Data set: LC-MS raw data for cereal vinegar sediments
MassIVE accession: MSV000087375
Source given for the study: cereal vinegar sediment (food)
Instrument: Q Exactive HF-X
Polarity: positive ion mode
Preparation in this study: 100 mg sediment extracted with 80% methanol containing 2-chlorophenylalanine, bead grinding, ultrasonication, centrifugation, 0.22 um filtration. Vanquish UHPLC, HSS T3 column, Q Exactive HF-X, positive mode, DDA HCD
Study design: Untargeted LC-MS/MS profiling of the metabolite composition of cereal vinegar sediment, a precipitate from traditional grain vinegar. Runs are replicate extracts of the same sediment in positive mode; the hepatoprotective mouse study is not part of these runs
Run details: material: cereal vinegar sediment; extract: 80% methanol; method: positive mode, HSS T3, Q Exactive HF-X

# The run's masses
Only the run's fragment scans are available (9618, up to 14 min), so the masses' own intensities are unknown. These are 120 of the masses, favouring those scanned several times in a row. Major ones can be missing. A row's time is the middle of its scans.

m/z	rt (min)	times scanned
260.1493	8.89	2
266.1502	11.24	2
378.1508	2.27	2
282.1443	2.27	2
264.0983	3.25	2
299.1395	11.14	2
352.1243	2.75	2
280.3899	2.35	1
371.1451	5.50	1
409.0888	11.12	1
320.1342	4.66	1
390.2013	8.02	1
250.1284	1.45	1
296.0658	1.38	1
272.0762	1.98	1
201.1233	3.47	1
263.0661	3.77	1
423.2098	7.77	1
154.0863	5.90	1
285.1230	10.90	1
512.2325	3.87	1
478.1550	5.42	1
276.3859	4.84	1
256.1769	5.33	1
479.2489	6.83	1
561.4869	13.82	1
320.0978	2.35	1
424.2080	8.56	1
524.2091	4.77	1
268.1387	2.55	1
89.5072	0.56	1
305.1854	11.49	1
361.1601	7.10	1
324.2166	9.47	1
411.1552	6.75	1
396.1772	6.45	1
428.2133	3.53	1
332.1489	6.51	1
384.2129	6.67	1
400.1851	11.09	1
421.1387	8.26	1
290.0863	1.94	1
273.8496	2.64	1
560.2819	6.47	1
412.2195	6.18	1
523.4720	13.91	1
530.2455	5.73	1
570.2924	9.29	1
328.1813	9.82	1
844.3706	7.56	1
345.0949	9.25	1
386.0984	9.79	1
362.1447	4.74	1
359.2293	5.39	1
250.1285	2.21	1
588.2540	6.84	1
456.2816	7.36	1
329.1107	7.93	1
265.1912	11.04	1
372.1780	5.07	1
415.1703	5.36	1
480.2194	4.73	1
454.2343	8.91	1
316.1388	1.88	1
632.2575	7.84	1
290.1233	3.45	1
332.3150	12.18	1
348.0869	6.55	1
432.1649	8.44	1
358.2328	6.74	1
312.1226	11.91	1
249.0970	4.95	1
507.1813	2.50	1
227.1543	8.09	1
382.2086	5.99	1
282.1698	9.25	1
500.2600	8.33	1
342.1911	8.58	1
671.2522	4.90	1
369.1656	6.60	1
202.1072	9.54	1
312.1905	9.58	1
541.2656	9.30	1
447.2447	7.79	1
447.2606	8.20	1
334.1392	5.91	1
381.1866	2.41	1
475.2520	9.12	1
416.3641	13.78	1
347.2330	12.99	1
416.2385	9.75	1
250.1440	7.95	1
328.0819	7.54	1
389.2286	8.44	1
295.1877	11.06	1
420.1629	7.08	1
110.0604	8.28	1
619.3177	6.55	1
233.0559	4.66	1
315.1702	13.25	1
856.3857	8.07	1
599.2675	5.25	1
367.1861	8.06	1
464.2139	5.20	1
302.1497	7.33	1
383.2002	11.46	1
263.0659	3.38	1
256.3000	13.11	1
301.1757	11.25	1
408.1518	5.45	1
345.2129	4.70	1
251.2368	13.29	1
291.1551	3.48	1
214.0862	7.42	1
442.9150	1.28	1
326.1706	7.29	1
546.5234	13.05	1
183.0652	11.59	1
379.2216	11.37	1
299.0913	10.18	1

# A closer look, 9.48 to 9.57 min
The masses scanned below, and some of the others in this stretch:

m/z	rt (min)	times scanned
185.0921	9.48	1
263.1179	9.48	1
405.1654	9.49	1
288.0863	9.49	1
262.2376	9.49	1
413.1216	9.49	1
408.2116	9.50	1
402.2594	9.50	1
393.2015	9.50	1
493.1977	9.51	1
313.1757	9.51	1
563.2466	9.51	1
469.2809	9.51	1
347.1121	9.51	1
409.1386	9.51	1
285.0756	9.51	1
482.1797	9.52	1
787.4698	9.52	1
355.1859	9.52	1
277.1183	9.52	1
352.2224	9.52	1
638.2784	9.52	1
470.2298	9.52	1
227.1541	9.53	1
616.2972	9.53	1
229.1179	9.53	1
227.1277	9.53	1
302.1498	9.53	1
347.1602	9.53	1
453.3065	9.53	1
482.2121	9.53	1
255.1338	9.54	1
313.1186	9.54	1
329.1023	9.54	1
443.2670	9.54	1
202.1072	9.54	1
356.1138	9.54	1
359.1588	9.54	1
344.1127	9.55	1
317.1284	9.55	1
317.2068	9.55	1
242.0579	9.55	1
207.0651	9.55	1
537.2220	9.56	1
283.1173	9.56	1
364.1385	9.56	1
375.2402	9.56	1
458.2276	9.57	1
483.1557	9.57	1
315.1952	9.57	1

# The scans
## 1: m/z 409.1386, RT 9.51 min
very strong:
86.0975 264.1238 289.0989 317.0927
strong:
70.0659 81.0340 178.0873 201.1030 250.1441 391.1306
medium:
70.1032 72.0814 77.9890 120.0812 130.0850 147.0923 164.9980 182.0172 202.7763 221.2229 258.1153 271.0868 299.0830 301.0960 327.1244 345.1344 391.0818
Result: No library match. Candidate ion formulas, none certain: C22H21N2O6+ 0.49; C14H25N4O8S+ 0.11. Mass differences fit H2O to 391.1306. Fragments with one fitting formula: 147.0923 C9H11N2+, 120.0812 C8H10N+, 86.0975 C5H12N+, 81.0340 C5H5O+, 72.0814 C4H10N+, 70.0659 C4H8N+. Often a marker: 86.0975 (leucine or isoleucine immonium), 70.0659 (proline immonium); isomers are possible.

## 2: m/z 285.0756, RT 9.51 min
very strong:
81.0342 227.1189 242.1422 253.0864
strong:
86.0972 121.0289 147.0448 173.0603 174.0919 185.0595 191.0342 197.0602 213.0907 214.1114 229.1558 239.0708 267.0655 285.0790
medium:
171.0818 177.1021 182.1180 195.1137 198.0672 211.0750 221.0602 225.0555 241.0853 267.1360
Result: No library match. Formula: undetermined. Mass differences fit H2O to 267.0655, CH2O2 to 239.0708, C2H4O2 to 225.0555, CH2O2 + H2O to 221.0602. Fragments with one fitting formula: 86.0972 C5H12N+, 81.0342 C5H5O+. Often a marker: 86.0972 (leucine or isoleucine immonium); isomers are possible.

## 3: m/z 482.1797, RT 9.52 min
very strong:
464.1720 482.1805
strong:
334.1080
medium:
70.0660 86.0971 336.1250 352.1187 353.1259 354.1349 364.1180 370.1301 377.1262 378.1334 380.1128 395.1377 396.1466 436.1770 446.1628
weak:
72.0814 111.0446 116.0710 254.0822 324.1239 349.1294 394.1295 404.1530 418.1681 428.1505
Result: Ion formula C26H28NO8+; adduct and structure open. (p = 0.92).
Fragment ions: 482.1805 = C26H28NO8+ (precursor); 464.1720 = C26H26NO7+ (loss of H2O); 446.1628 = C26H24NO6+ (loss of 2 H2O); 436.1770 = C25H26NO6+ (loss of CH2O2); 428.1505 = C26H22NO5+ (loss of 3 H2O); 418.1681 = C25H24NO5+ (loss of CH2O2 + H2O); 396.1466 = C22H22NO6+ (loss of C4H6O2); 395.1377 = C22H21NO6+•; 394.1295 = C22H20NO6+ (loss of C4H8O2); 378.1334 = C19H22O8+•; 377.1262 = C19H21O8+; 370.1301 = C20H20NO6+; 364.1180 = C18H20O8+•; 354.1349 = C20H20NO5+; 353.1259 = C17H21O8+; 352.1187 = C20H18NO5+; 349.1294 = C18H21O7+; 336.1250 = C20H18NO4+; 334.1080 = C20H16NO4+; 324.1239 = C19H18NO4+; 254.0822 = C15H12NO3+; 116.0710 = C5H10NO2+; 111.0446 = C6H7O2+; 86.0971 = C5H12N+; 72.0814 = C4H10N+; 70.0660 = C4H8N+

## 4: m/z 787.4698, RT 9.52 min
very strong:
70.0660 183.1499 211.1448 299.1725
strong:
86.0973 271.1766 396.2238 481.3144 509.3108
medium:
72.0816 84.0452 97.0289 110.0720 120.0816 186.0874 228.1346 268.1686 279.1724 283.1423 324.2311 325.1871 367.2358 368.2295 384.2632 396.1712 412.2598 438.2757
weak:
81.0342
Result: C39H63N8O9+; most likely C39H62N8O9 as [M+H]+. No structure assigned. (p = 0.95).
Fragment ions: 509.3108 = C24H41N6O6+; 396.2238 = C17H34NO9+; 384.2632 = C18H34N5O4+; 325.1871 = C14H29O8+; 279.1724 = C15H23N2O3+; 271.1766 = C10H21N7O2+•; 228.1346 = C10H18N3O3+; 211.1448 = C11H19N2O2+; 186.0874 = C7H12N3O3+; 183.1499 = C10H19N2O+; 120.0816 = C8H10N+; 110.0720 = C5H8N3+; 97.0289 = C5H5O2+; 86.0973 = C5H12N+; 84.0452 = C4H6NO+; 81.0342 = C5H5O+; 72.0816 = C4H10N+; 70.0660 = C4H8N+

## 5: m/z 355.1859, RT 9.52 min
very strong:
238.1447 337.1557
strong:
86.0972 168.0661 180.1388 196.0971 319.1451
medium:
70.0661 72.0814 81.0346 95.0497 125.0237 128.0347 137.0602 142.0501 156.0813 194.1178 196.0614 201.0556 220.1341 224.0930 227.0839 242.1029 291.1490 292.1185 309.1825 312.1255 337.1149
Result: Tentative composition C17H27N2O6+. (p = 0.51).
Fragment ions: 309.1825 = C16H25N2O4+ (loss of CH2O2); 292.1185 = C15H18NO5+; 291.1490 = C16H21NO4+•; 242.1029 = C11H16NO5+; 238.1447 = C13H20NO3+; 224.0930 = C11H14NO4+; 220.1341 = C13H18NO2+; 196.0971 = C10H14NO3+; 196.0614 = C9H10NO4+; 194.1178 = C11H16NO2+; 180.1388 = C11H18NO+; 168.0661 = C8H10NO3+; 156.0813 = C11H10N+; 142.0501 = C6H8NO3+; 137.0602 = C8H9O2+; 128.0347 = C5H6NO3+; 125.0237 = C6H5O3+; 95.0497 = C6H7O+; 86.0972 = C5H12N+; 81.0346 = C5H5O+; 72.0814 = C4H10N+; 70.0661 = C4H8N+

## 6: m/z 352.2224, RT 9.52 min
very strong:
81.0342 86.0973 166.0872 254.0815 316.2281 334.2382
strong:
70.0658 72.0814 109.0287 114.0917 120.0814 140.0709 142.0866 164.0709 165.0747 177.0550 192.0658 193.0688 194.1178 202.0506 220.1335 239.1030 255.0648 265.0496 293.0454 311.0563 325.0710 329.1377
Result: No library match. Formula: undetermined. Fragments with one fitting formula: 166.0872 C9H12NO2+, 142.0866 C7H12NO2+, 120.0814 C8H10N+, 114.0917 C6H12NO+, 109.0287 C6H5O2+, 86.0973 C5H12N+, 81.0342 C5H5O+, 72.0814 C4H10N+, 70.0658 C4H8N+. Often a marker: 120.0814 (phenylalanine immonium), 86.0973 (leucine or isoleucine immonium), 70.0658 (proline immonium); isomers are possible.

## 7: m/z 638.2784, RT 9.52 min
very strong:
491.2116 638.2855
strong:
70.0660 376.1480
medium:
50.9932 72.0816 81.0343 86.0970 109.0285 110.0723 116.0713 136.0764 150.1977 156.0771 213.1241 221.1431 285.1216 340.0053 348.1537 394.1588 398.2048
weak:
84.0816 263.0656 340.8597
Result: C30H41N5NaO9+; most likely C30H41N5O9 as [M+Na]+. No structure assigned. This ion alone may not settle the call. (p = 0.82).
Fragment ions: 638.2855 = C30H41N5NaO9+ (precursor); 491.2116 = C21H32N4NaO8+; 398.2048 = C17H28N5O6+; 376.1480 = C13H22N5O8+; 263.0656 = C10H12N2NaO5+; 213.1241 = C10H17N2O3+; 156.0771 = C6H10N3O2+; 136.0764 = C8H10NO+; 116.0713 = C5H10NO2+; 110.0723 = C5H8N3+; 109.0285 = C6H5O2+; 86.0970 = C5H12N+; 84.0816 = C5H10N+; 81.0343 = C5H5O+; 72.0816 = C4H10N+; 70.0660 = C4H8N+

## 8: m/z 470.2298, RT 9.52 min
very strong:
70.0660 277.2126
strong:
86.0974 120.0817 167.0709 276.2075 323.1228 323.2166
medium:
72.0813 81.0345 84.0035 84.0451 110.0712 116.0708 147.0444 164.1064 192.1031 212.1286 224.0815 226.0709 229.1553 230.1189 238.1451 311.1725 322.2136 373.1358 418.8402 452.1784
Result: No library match. Formula: undetermined. Fragments with one fitting formula: 120.0817 C8H10N+, 116.0708 C5H10NO2+, 110.0712 C5H8N3+, 86.0974 C5H12N+, 84.0451 C4H6NO+, 81.0345 C5H5O+, 72.0813 C4H10N+, 70.0660 C4H8N+. Often a marker: 120.0817 (phenylalanine immonium), 86.0974 (leucine or isoleucine immonium), 70.0660 (proline immonium); isomers are possible.

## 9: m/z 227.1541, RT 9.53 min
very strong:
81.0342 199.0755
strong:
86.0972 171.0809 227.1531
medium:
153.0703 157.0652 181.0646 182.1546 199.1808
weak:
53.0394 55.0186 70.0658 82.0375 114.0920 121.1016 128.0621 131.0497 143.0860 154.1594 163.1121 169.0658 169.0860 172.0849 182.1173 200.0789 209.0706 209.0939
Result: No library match. Formula: undetermined. Fragments with one fitting formula: 86.0972 C5H12N+. Often a marker: 86.0972 (leucine or isoleucine immonium); isomers are possible.

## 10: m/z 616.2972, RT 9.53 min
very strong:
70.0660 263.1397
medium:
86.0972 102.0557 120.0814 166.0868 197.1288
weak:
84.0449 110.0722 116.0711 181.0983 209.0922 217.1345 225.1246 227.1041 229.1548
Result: Appears at about the same time as scan 7, and together they fit one molecule, C30H41N5O9, as [M+Na]+ there and [M+H]+ here. The ion is then C30H42N5O9+.
Fragment ions: 263.1397 = C14H19N2O3+; 217.1345 = C13H17N2O+; 197.1288 = C10H17N2O2+; 166.0868 = C9H12NO2+; 120.0814 = C8H10N+; 102.0557 = C4H8NO2+; 86.0972 = C5H12N+; 70.0660 = C4H8N+

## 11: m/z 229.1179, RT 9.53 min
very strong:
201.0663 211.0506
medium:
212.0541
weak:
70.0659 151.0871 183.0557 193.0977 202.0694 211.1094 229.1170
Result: Ion formula C10H17N2O4+; adduct and structure open. This scan alone may not settle the call.

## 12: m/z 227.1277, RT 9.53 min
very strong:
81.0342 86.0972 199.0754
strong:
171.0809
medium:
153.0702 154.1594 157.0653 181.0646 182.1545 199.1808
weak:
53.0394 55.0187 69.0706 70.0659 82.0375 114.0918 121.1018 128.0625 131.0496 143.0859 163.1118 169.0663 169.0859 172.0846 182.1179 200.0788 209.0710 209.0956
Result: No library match. Formula: undetermined. Fragments with one fitting formula: 86.0972 C5H12N+, 81.0342 C5H5O+. Often a marker: 86.0972 (leucine or isoleucine immonium); isomers are possible.

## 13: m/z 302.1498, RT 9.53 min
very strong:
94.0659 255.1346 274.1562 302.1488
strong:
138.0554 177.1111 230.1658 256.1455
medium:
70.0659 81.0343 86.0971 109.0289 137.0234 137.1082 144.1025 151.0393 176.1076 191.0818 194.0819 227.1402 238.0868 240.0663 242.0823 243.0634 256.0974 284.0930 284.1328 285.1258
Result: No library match. Formula: undetermined. Mass differences fit CO to 274.1562, CH2O2 to 256.1455. Fragments with one fitting formula: 144.1025 C7H14NO2+, 138.0554 C7H8NO2+, 137.1082 C8H13N2+, 109.0289 C6H5O2+, 94.0659 C6H8N+, 86.0971 C5H12N+, 81.0343 C5H5O+, 70.0659 C4H8N+.

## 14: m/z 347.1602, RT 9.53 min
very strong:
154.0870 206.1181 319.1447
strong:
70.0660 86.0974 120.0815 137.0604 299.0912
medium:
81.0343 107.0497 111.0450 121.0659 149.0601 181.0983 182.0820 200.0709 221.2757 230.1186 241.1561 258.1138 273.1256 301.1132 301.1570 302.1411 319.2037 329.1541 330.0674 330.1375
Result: Ion formula C18H23N2O5+; adduct and structure open. (p = 1.00).
Fragment ions: 302.1411 = C17H20NO4+ (loss of CH3NO); 301.1570 = C17H21N2O3+ (loss of CH2O2); 273.1256 = C15H17N2O3+ (loss of C3H6O2); 258.1138 = C15H16NO3+ (loss of C3H7NO2); 230.1186 = C14H16NO2+; 206.1181 = C12H16NO2+; 200.0709 = C12H10NO2+; 182.0820 = C9H12NO3+; 181.0983 = C9H13N2O2+; 154.0870 = C8H12NO2+; 149.0601 = C9H9O2+; 137.0604 = C8H9O2+; 121.0659 = C8H9O+; 120.0815 = C8H10N+; 111.0450 = C6H7O2+; 107.0497 = C7H7O+; 86.0974 = C5H12N+; 81.0343 = C5H5O+; 70.0660 = C4H8N+

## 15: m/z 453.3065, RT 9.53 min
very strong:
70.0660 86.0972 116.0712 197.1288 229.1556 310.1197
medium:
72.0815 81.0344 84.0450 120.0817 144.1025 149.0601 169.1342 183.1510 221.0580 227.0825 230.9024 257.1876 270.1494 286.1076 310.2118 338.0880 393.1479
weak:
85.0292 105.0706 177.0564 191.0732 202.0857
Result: Tentative composition C23H41N4O5+. (p = 0.65).
Fragment ions: 257.1876 = C13H25N2O3+; 229.1556 = C11H21N2O3+; 227.0825 = C13H11N2O2+; 197.1288 = C10H17N2O2+; 183.1510 = C10H19N2O+; 177.0564 = C10H9O3+; 169.1342 = C9H17N2O+; 149.0601 = C9H9O2+; 144.1025 = C7H14NO2+; 120.0817 = C8H10N+; 116.0712 = C5H10NO2+; 105.0706 = C8H9+; 86.0972 = C5H12N+; 85.0292 = C4H5O2+; 84.0450 = C4H6NO+; 81.0344 = C5H5O+; 72.0815 = C4H10N+; 70.0660 = C4H8N+

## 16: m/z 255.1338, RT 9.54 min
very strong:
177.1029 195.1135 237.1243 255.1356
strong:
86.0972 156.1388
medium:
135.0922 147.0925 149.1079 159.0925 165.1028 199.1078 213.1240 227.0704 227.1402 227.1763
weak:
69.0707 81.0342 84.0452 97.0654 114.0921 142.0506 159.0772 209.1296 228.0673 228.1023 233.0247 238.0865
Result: Ion formula C12H19N2O4+; adduct and structure open. (p = 1.00).
Fragment ions: 255.1356 = C12H19N2O4+ (precursor); 237.1243 = C12H17N2O3+ (loss of H2O); 227.1402 = C11H19N2O3+ (loss of CO); 213.1240 = C10H17N2O3+ (loss of C2H2O); 199.1078 = C9H15N2O3+ (loss of C3H4O); 195.1135 = C10H15N2O2+ (loss of C2H4O2); 177.1029 = C10H13N2O+ (loss of C2H6O3); 165.1028 = C9H13N2O+ (loss of C3H6O3); 159.0925 = C10H11N2+; 156.1388 = C9H18NO+ (loss of C3HNO3); 149.1079 = C9H13N2+; 147.0925 = C9H11N2+; 135.0922 = C8H11N2+; 114.0921 = C6H12NO+; 86.0972 = C5H12N+; 84.0452 = C4H6NO+

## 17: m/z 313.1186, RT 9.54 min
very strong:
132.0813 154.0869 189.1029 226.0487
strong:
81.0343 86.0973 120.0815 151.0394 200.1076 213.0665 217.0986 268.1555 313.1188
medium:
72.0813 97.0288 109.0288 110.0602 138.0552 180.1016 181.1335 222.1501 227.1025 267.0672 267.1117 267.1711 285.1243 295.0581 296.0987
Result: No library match. Formula: undetermined. Mass differences fit CO to 285.1243. Fragments with one fitting formula: 154.0869 C8H12NO2+, 138.0552 C7H8NO2+, 132.0813 C9H10N+, 120.0815 C8H10N+, 110.0602 C6H8NO+, 109.0288 C6H5O2+, 97.0288 C5H5O2+, 86.0973 C5H12N+, 81.0343 C5H5O+, 72.0813 C4H10N+. Often a marker: 120.0815 (phenylalanine immonium), 86.0973 (leucine or isoleucine immonium); isomers are possible.

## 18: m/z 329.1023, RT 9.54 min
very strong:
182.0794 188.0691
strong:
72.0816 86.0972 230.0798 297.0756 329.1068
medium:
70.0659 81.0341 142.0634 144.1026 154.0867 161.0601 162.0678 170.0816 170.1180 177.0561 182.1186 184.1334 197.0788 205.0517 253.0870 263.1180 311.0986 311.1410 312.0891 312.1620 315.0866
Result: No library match. Formula: undetermined. Fragments with one fitting formula: 154.0867 C8H12NO2+, 144.1026 C7H14NO2+, 86.0972 C5H12N+, 81.0341 C5H5O+, 72.0816 C4H10N+, 70.0659 C4H8N+. Often a marker: 86.0972 (leucine or isoleucine immonium); isomers are possible.

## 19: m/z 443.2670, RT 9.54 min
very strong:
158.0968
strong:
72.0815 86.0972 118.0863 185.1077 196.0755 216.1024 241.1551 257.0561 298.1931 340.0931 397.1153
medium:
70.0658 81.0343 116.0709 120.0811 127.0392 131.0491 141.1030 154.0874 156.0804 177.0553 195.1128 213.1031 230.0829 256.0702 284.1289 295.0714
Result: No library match. Formula: undetermined. Fragments with one fitting formula: 158.0968 C11H12N+, 154.0874 C8H12NO2+, 141.1030 C7H13N2O+, 120.0811 C8H10N+, 118.0863 C5H12NO2+, 116.0709 C5H10NO2+, 86.0972 C5H12N+, 81.0343 C5H5O+, 72.0815 C4H10N+, 70.0658 C4H8N+. Often a marker: 120.0811 (phenylalanine immonium), 86.0972 (leucine or isoleucine immonium), 70.0658 (proline immonium); isomers are possible.

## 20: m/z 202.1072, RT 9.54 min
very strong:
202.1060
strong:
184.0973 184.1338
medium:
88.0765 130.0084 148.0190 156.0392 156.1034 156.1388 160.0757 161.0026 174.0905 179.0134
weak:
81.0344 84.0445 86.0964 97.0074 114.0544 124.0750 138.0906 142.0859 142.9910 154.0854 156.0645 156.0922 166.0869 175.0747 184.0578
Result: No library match. Formula: undetermined. Mass differences fit H2O to 184.0973, 2 H2O to 166.0869, CH2O2 to 156.1034. Fragments with one fitting formula: 88.0765 C4H10NO+, 86.0964 C5H12N+, 84.0445 C4H6NO+, 81.0344 C5H5O+.

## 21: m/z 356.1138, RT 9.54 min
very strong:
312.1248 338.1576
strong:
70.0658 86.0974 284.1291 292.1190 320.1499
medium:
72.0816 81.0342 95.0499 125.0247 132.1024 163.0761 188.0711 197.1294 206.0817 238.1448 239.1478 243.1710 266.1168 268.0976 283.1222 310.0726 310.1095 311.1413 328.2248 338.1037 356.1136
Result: Tentative composition C19H18NO6+. (p = 0.83).
Fragment ions: 356.1136 = C19H18NO6+ (precursor); 338.1037 = C19H16NO5+ (loss of H2O); 312.1248 = C18H18NO4+ (loss of CO2); 310.1095 = C18H16NO4+ (loss of CH2O2); 310.0726 = C17H12NO5+ (loss of C2H6O); 284.1291 = C17H18NO3+ (loss of C2O3); 283.1222 = C17H17NO3+•; 268.0976 = C16H14NO3+ (loss of C3H4O3); 206.0817 = C11H12NO3+; 188.0711 = C11H10NO2+; 163.0761 = C10H11O2+; 125.0247 = C6H5O3+; 95.0499 = C6H7O+; 81.0342 = C5H5O+; 72.0816 = C4H10N+; 70.0658 = C4H8N+

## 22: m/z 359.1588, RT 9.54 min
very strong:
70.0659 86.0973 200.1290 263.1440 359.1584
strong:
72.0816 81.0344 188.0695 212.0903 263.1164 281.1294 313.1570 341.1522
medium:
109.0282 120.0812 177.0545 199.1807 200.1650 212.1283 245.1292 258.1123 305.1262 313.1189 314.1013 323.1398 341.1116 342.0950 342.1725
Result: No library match. Candidate ion formulas, none certain: C19H23N2O5+ 0.30. Mass differences fit 2 H2O to 323.1398, C2H6O to 313.1189. Fragments with one fitting formula: 120.0812 C8H10N+, 86.0973 C5H12N+, 81.0344 C5H5O+, 72.0816 C4H10N+, 70.0659 C4H8N+. Often a marker: 86.0973 (leucine or isoleucine immonium), 70.0659 (proline immonium); isomers are possible.

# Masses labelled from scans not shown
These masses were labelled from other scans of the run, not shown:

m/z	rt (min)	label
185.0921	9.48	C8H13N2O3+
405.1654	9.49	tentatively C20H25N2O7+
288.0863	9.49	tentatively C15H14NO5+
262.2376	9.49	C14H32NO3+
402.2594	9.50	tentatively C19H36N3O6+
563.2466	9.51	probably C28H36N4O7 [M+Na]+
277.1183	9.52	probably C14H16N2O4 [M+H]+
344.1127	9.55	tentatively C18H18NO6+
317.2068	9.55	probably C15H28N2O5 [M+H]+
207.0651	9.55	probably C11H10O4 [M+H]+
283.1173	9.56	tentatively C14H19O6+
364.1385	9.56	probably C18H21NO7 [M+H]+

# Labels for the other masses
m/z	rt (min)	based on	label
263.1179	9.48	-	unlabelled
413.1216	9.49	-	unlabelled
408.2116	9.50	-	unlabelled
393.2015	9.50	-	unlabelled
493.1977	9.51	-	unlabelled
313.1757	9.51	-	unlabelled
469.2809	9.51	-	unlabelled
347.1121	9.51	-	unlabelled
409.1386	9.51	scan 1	unlabelled
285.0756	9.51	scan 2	unlabelled
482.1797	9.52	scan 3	C26H28NO8+
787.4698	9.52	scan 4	probably C39H62N8O9 [M+H]+
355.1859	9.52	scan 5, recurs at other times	tentatively C17H27N2O6+ (perhaps background, or a peak's tail)
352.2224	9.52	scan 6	unlabelled
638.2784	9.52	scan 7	probably C30H41N5O9 [M+Na]+
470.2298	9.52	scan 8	unlabelled
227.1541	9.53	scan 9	unlabelled
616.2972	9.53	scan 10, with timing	probably [M+H]+ of the molecule that gives 638.2784 (C30H41N5O9)
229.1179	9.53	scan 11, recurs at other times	probably C10H17N2O4+ (perhaps background, or a peak's tail)
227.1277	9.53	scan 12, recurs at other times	unlabelled (perhaps background, or a peak's tail)
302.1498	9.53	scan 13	unlabelled
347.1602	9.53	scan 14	C18H23N2O5+
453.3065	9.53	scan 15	tentatively C23H41N4O5+
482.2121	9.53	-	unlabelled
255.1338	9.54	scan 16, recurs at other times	C12H19N2O4+ (perhaps background, or a peak's tail)
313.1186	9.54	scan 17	unlabelled
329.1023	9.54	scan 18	unlabelled
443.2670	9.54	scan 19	unlabelled
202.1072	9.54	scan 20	unlabelled
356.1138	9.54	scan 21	tentatively C19H18NO6+
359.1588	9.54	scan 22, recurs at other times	unlabelled (perhaps background, or a peak's tail)
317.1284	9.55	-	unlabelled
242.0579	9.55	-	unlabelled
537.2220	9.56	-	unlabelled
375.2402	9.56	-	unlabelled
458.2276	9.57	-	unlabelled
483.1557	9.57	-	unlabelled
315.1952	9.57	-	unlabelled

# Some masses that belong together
- At 9.52 min, 2 masses probably come from one molecule, C30H41N5O9: 638.2784 [M+Na]+ and 616.2972 [M+H]+.